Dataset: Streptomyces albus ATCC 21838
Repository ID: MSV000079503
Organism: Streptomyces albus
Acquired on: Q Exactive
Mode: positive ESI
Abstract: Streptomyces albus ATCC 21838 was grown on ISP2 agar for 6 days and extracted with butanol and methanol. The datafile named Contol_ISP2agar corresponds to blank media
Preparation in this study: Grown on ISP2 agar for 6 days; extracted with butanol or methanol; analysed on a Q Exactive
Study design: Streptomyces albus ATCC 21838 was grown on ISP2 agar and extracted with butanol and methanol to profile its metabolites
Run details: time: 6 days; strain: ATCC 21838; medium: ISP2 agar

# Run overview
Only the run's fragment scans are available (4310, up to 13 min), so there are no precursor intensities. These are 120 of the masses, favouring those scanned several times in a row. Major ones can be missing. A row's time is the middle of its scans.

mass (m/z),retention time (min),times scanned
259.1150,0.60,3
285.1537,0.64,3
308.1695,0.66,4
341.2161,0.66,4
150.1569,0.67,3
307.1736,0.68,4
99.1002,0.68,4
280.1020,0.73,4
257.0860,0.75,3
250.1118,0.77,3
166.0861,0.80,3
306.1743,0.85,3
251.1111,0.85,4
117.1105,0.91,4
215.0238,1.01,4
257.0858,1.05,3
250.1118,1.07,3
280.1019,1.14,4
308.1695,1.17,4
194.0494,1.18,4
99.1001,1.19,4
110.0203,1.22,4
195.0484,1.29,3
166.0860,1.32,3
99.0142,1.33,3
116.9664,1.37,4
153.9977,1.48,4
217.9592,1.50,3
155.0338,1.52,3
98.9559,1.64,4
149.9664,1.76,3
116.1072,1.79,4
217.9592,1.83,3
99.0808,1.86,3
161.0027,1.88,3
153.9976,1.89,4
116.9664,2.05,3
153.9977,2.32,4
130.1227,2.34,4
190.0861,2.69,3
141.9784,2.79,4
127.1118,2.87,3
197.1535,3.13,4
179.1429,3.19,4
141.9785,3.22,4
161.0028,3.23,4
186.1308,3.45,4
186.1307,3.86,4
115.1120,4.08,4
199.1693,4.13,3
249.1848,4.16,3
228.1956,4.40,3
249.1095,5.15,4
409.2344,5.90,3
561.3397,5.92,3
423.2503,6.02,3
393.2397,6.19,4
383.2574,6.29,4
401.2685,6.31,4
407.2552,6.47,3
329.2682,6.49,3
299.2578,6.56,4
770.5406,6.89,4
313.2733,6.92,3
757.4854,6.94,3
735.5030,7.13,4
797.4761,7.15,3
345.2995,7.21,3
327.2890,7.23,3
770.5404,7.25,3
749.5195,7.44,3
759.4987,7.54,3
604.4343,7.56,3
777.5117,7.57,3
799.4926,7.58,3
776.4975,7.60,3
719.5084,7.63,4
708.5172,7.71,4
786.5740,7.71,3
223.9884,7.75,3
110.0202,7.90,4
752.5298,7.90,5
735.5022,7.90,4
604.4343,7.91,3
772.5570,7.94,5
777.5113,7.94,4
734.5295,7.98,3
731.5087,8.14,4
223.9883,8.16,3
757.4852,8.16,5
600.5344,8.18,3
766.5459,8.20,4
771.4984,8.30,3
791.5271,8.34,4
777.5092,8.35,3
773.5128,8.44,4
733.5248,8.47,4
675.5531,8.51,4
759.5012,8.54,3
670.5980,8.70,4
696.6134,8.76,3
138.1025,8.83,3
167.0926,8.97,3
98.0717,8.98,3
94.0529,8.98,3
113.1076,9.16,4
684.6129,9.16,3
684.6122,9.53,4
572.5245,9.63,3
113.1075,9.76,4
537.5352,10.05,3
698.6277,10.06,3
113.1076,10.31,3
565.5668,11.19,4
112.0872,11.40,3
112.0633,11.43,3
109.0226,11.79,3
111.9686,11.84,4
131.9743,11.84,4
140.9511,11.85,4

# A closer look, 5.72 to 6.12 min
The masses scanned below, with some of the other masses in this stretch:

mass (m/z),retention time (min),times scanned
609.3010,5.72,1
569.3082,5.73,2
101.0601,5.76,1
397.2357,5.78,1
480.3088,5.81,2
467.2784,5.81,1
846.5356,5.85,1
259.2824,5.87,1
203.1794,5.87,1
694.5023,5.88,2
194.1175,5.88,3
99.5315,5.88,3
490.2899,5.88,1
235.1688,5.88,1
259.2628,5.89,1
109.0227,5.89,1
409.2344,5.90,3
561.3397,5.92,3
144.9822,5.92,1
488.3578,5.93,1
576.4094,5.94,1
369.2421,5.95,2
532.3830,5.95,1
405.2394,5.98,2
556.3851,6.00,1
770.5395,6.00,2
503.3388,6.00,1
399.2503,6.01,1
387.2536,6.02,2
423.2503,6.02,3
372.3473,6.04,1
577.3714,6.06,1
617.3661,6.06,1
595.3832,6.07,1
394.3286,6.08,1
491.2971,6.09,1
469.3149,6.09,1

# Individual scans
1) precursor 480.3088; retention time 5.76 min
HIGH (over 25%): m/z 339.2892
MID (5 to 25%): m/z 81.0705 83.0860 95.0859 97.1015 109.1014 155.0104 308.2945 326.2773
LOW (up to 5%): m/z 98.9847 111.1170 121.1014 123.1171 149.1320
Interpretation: Fragment formulas: 339.2892 C21H39O3+, 308.2945 C20H38NO+, 155.0104 C3H8O5P+, 97.1015 C7H13+, 95.0859 C7H11+, 81.0705 C6H9+. [M+H]+ of LPE 18:1, C23H46NO7P (rule-based lipid annotation). Double-bond position and branching are not determined.

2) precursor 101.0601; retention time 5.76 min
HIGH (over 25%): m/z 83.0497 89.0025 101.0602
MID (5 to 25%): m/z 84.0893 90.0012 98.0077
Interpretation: C5H9O2+; most likely C5H8O2 as [M+H]+. No structure assigned. Estimated probability 0.87.
Structure candidates for C5H8O2 [M+H]+, most likely first:
0.14 Glutaraldehyde, O=CCCCC=O
0.03 3,3-Dimethylacrylic acid, CC(C)=CC(=O)O
0.83 other

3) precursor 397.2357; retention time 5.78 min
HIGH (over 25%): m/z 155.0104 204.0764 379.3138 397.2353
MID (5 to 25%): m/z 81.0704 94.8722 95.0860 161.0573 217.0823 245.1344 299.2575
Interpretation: By mass alone: 95.0860 C7H11+, 81.0704 C6H9+.

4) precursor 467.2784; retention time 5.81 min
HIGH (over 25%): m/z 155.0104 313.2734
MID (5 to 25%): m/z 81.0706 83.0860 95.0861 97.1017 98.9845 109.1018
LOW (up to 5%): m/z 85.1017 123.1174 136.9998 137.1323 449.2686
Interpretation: Peaks explained: 313.2734 C19H37O3+, 155.0104 C3H8O5P+. Best ion formula, uncertain: C22H44O8P+. Estimated probability 0.68.

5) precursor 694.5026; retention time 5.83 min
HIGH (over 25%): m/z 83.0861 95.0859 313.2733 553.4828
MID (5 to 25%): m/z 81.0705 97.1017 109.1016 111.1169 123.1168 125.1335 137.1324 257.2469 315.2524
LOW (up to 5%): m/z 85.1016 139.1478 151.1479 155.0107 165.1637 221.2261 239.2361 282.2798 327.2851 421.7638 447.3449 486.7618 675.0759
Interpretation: Peaks explained: 553.4828 C34H65O5+, 313.2733 C19H37O3+, 109.1016 C8H13+, 97.1017 C7H13+, 95.0859 C7H11+, 83.0861 C6H11+. Ion formula C36H73NO9P+; adduct and structure open. Estimated probability 0.99. Class: Glycerophospholipids.

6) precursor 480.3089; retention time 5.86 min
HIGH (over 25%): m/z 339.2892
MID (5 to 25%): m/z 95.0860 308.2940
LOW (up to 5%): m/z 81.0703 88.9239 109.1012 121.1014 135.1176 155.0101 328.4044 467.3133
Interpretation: Fragment formulas: 339.2892 C21H39O3+, 95.0860 C7H11+, 81.0703 C6H9+. Fragments are those of a lysophosphatidylethanolamine. Mass fits LPE 18:1, C23H46NO7P, as [M+H]+.

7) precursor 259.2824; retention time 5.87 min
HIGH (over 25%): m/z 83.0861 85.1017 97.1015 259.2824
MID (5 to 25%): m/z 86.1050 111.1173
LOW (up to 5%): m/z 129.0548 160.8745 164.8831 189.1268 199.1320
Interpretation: Unassigned.

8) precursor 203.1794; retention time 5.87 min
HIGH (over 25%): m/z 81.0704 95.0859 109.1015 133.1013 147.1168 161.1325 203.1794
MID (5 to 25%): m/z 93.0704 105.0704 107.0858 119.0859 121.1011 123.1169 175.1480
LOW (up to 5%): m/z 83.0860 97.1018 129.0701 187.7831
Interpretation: Peaks explained: 161.1325 C12H17+, 147.1168 C11H15+, 109.1015 C8H13+, 95.0859 C7H11+. Ion formula C15H23+; adduct and structure open. Estimated probability 1.00.

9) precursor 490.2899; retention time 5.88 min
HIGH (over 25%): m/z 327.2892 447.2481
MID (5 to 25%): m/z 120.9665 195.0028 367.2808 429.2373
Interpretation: Tentatively the lipid LPE 17:0 (C22H46NO7P, [M+Na]+). Estimated probability 0.97.

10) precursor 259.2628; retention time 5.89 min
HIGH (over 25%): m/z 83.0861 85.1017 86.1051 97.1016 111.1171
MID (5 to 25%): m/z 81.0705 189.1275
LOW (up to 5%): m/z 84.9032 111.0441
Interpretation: Assigned ions: 111.1171 C8H15+, 97.1016 C7H13+, 85.1017 C6H13+, 83.0861 C6H11+. C16H35O2+; most likely C16H34O2 as [M+H]+. No structure assigned. Estimated probability 0.95.
Structure candidates for C16H34O2 [M+H]+, most likely first:
0.14 1,16-Hexadecanediol, OCCCCCCCCCCCCCCCCO
0.05 hexadecane-1,15-diol, CC(O)CCCCCCCCCCCCCCO
0.04 hexadecane-1,9-diol, CCCCCCCC(O)CCCCCCCCO (in silico)
0.04 hexadecane-1,12-diol, CCCCC(O)CCCCCCCCCCCO
0.03 hexadecane-1,6-diol, CCCCCCCCCCC(O)CCCCCO (in silico)
0.70 other

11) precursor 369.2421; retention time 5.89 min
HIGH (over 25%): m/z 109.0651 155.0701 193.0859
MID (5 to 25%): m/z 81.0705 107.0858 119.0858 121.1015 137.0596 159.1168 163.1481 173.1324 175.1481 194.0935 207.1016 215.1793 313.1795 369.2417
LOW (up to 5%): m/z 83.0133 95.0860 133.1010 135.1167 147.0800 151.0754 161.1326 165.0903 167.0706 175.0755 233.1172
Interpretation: Fragments: 193.0859 C11H13O3+, 155.0701 C8H11O3+. Ion formula C24H33O3+; adduct and structure open. Estimated probability 0.99.

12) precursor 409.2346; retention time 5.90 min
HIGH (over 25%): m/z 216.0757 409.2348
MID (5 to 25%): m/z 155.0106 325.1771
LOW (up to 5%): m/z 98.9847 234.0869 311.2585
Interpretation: C24H34NaO4+; most likely C24H34O4 as [M+Na]+. No structure assigned. This ion alone may not settle the call. Estimated probability 0.78.

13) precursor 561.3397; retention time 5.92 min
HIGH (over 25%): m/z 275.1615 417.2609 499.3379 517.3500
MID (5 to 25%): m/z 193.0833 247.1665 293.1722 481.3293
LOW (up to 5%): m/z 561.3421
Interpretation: Assigned product ions: 517.3500 C29H50NaO6+, 481.3293 C29H46NaO4+, 417.2609 C23H38NaO5+, 293.1722 C15H26NaO4+, 275.1615 C15H24NaO3+, 193.0833 C9H14NaO3+. C30H50NaO8+; most likely C30H50O8 as [M+Na]+. No structure assigned. Estimated probability 0.72. Class: Prenol lipids.

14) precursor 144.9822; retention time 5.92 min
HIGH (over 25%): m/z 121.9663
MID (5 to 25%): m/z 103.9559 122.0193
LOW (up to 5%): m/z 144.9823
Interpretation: Reads as inorganic or metal-containing ion. Estimated probability 0.80.

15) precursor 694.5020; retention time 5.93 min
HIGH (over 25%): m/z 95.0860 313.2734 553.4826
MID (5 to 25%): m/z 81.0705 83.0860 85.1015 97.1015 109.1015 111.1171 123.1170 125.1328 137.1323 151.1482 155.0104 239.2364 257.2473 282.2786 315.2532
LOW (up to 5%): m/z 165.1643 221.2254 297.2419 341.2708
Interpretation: Assigned product ions: 553.4826 C34H65O5+, 313.2734 C19H37O3+, 95.0860 C7H11+. Ion formula C36H73NO9P+; adduct and structure open. Estimated probability 0.99. Class: Glycerophospholipids.

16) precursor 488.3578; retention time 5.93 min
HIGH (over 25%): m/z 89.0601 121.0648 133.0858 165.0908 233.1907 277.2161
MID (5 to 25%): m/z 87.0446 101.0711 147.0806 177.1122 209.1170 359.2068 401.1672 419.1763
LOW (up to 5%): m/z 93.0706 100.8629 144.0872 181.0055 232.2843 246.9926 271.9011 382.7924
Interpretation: Peaks explained: 165.0908 C10H13O2+, 121.0648 C8H9O+. [M+NH4]+ of C26H46O7, probably CC(C)(C)CC(C)(C)c1ccc(OCCOCCOCCOCCOCCOCCO)cc1. Estimated probability 0.75.
Structure candidates for C26H46O7 [M+NH4]+, most likely first:
0.75 CC(C)(C)CC(C)(C)c1ccc(OCCOCCOCCOCCOCCOCCO)cc1
0.25 other

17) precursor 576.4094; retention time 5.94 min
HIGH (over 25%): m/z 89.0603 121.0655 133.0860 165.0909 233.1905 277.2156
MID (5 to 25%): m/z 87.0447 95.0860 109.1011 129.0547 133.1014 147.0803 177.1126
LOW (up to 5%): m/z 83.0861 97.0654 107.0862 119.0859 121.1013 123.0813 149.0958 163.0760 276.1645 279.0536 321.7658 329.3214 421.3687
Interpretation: Fragments: 277.2156 C18H29O2+, 233.1905 C16H25O+, 165.0909 C10H13O2+, 133.0860 C6H13O3+, 121.0655 C8H9O+, 89.0603 C4H9O2+. Tentatively CCCCCCCCc1ccc(OCCOCCOCCOCCOCCOCCOCCOCCO)cc1 or a related isomer (C30H54O9, [M+NH4]+). Estimated probability 0.51.

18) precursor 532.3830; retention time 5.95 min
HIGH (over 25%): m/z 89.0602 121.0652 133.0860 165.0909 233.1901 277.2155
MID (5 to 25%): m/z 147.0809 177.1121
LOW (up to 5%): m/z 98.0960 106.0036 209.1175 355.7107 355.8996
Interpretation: Assigned ions: 233.1901 C16H25O+, 165.0909 C10H13O2+, 121.0652 C8H9O+. [M+NH4]+ of C28H50O8, probably CC(C)(C)CC(C)(C)c1ccc(OCCOCCOCCOCCOCCOCCOCCO)cc1. Estimated probability 0.77. Class: Benzene and substituted derivatives.
Structure candidates for C28H50O8 [M+NH4]+, most likely first:
0.77 CC(C)(C)CC(C)(C)c1ccc(OCCOCCOCCOCCOCCOCCOCCO)cc1
0.23 other

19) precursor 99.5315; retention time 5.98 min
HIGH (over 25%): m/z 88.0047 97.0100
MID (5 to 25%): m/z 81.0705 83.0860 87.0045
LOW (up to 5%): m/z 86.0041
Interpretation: Not annotated.

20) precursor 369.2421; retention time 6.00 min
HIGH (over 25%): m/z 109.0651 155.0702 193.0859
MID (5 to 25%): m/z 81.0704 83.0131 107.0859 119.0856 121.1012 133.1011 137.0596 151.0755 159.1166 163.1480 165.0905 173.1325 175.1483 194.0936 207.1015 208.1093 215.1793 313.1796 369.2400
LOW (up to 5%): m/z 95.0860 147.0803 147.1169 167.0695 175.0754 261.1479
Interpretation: Assigned ions: 193.0859 C11H13O3+, 155.0702 C8H11O3+, 109.0651 C7H9O+. Ion formula C24H33O3+; adduct and structure open. Estimated probability 0.99.

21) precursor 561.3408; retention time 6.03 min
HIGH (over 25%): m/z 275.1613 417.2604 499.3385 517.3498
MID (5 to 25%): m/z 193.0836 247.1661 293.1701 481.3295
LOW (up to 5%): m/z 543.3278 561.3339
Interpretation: Fragment formulas: 517.3498 C29H50NaO6+, 275.1613 C15H24NaO3+. C30H50NaO8+; most likely C30H50O8 as [M+Na]+. No structure assigned. Estimated probability 0.72. Class: Prenol lipids.

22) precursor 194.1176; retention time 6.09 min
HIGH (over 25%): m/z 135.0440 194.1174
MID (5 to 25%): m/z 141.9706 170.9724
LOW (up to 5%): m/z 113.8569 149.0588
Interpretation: Ion formula C11H16NO2+; adduct and structure open. Estimated probability 0.98.

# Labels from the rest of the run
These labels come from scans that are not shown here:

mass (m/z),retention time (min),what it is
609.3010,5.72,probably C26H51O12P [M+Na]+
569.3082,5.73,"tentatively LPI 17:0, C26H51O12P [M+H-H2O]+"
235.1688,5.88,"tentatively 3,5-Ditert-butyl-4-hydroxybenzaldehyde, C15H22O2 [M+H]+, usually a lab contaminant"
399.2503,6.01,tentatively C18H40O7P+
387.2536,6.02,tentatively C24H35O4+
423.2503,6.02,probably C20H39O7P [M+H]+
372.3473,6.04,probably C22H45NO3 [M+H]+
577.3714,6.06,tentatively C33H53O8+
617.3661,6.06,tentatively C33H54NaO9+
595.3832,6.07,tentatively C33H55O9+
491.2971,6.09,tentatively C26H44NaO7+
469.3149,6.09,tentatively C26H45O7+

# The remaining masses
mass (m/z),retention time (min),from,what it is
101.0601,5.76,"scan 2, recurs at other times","probably C5H8O2 [M+H]+ (perhaps background, or a peak's tail)"
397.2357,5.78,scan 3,unknown
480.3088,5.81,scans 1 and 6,"LPE 18:1, C23H46NO7P [M+H]+"
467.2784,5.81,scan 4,tentatively C22H44O8P+
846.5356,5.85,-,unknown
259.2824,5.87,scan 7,unknown
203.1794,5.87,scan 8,C15H23+
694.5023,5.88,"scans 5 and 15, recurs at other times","C36H73NO9P+ (perhaps background, or a peak's tail)"
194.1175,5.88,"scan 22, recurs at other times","C11H16NO2+ (perhaps background, or a peak's tail)"
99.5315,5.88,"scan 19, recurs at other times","unknown (perhaps background, or a peak's tail)"
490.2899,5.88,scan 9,"tentatively LPE 17:0, C22H46NO7P [M+Na]+"
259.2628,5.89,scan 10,probably C16H34O2 [M+H]+
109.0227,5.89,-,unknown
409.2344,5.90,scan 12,probably C24H34O4 [M+Na]+
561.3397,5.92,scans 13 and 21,probably C30H50O8 [M+Na]+
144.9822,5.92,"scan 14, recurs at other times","probably an inorganic or metal-containing ion (perhaps background, or a peak's tail)"
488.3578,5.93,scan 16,"likely CC(C)(C)CC(C)(C)c1ccc(OCCOCCOCCOCCOCCOCCO)cc1, C26H46O7 [M+NH4]+, usually a lab contaminant"
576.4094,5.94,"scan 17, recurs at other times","tentatively CCCCCCCCc1ccc(OCCOCCOCCOCCOCCOCCOCCOCCO)cc1 or an isomer, C30H54O9 [M+NH4]+, usually a lab contaminant (perhaps background, or a peak's tail)"
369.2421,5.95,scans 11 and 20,C24H33O3+
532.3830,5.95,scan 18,"likely CC(C)(C)CC(C)(C)c1ccc(OCCOCCOCCOCCOCCOCCOCCO)cc1, C28H50O8 [M+NH4]+, usually a lab contaminant"
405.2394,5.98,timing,probably [M+H-H2O]+ of the molecule that gives 423.2503 (C20H39O7P)
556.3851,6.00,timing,probably [M+NH4]+ of the molecule that gives 561.3397 (C30H50O8)
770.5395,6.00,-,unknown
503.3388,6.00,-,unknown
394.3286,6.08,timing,probably [M+Na]+ of the molecule that gives 372.3473 (C22H45NO3)

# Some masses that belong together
- At 5.92 min, 2 masses probably come from one molecule, C30H50O8: 561.3397 [M+Na]+ and 556.3851 [M+NH4]+.
- At 6.02 min, 2 masses probably come from one molecule, C20H39O7P: 423.2503 [M+H]+ and 405.2394 [M+H-H2O]+.
- At 6.04 min, 2 masses probably come from one molecule, C22H45NO3: 372.3473 [M+H]+ and 394.3286 [M+Na]+.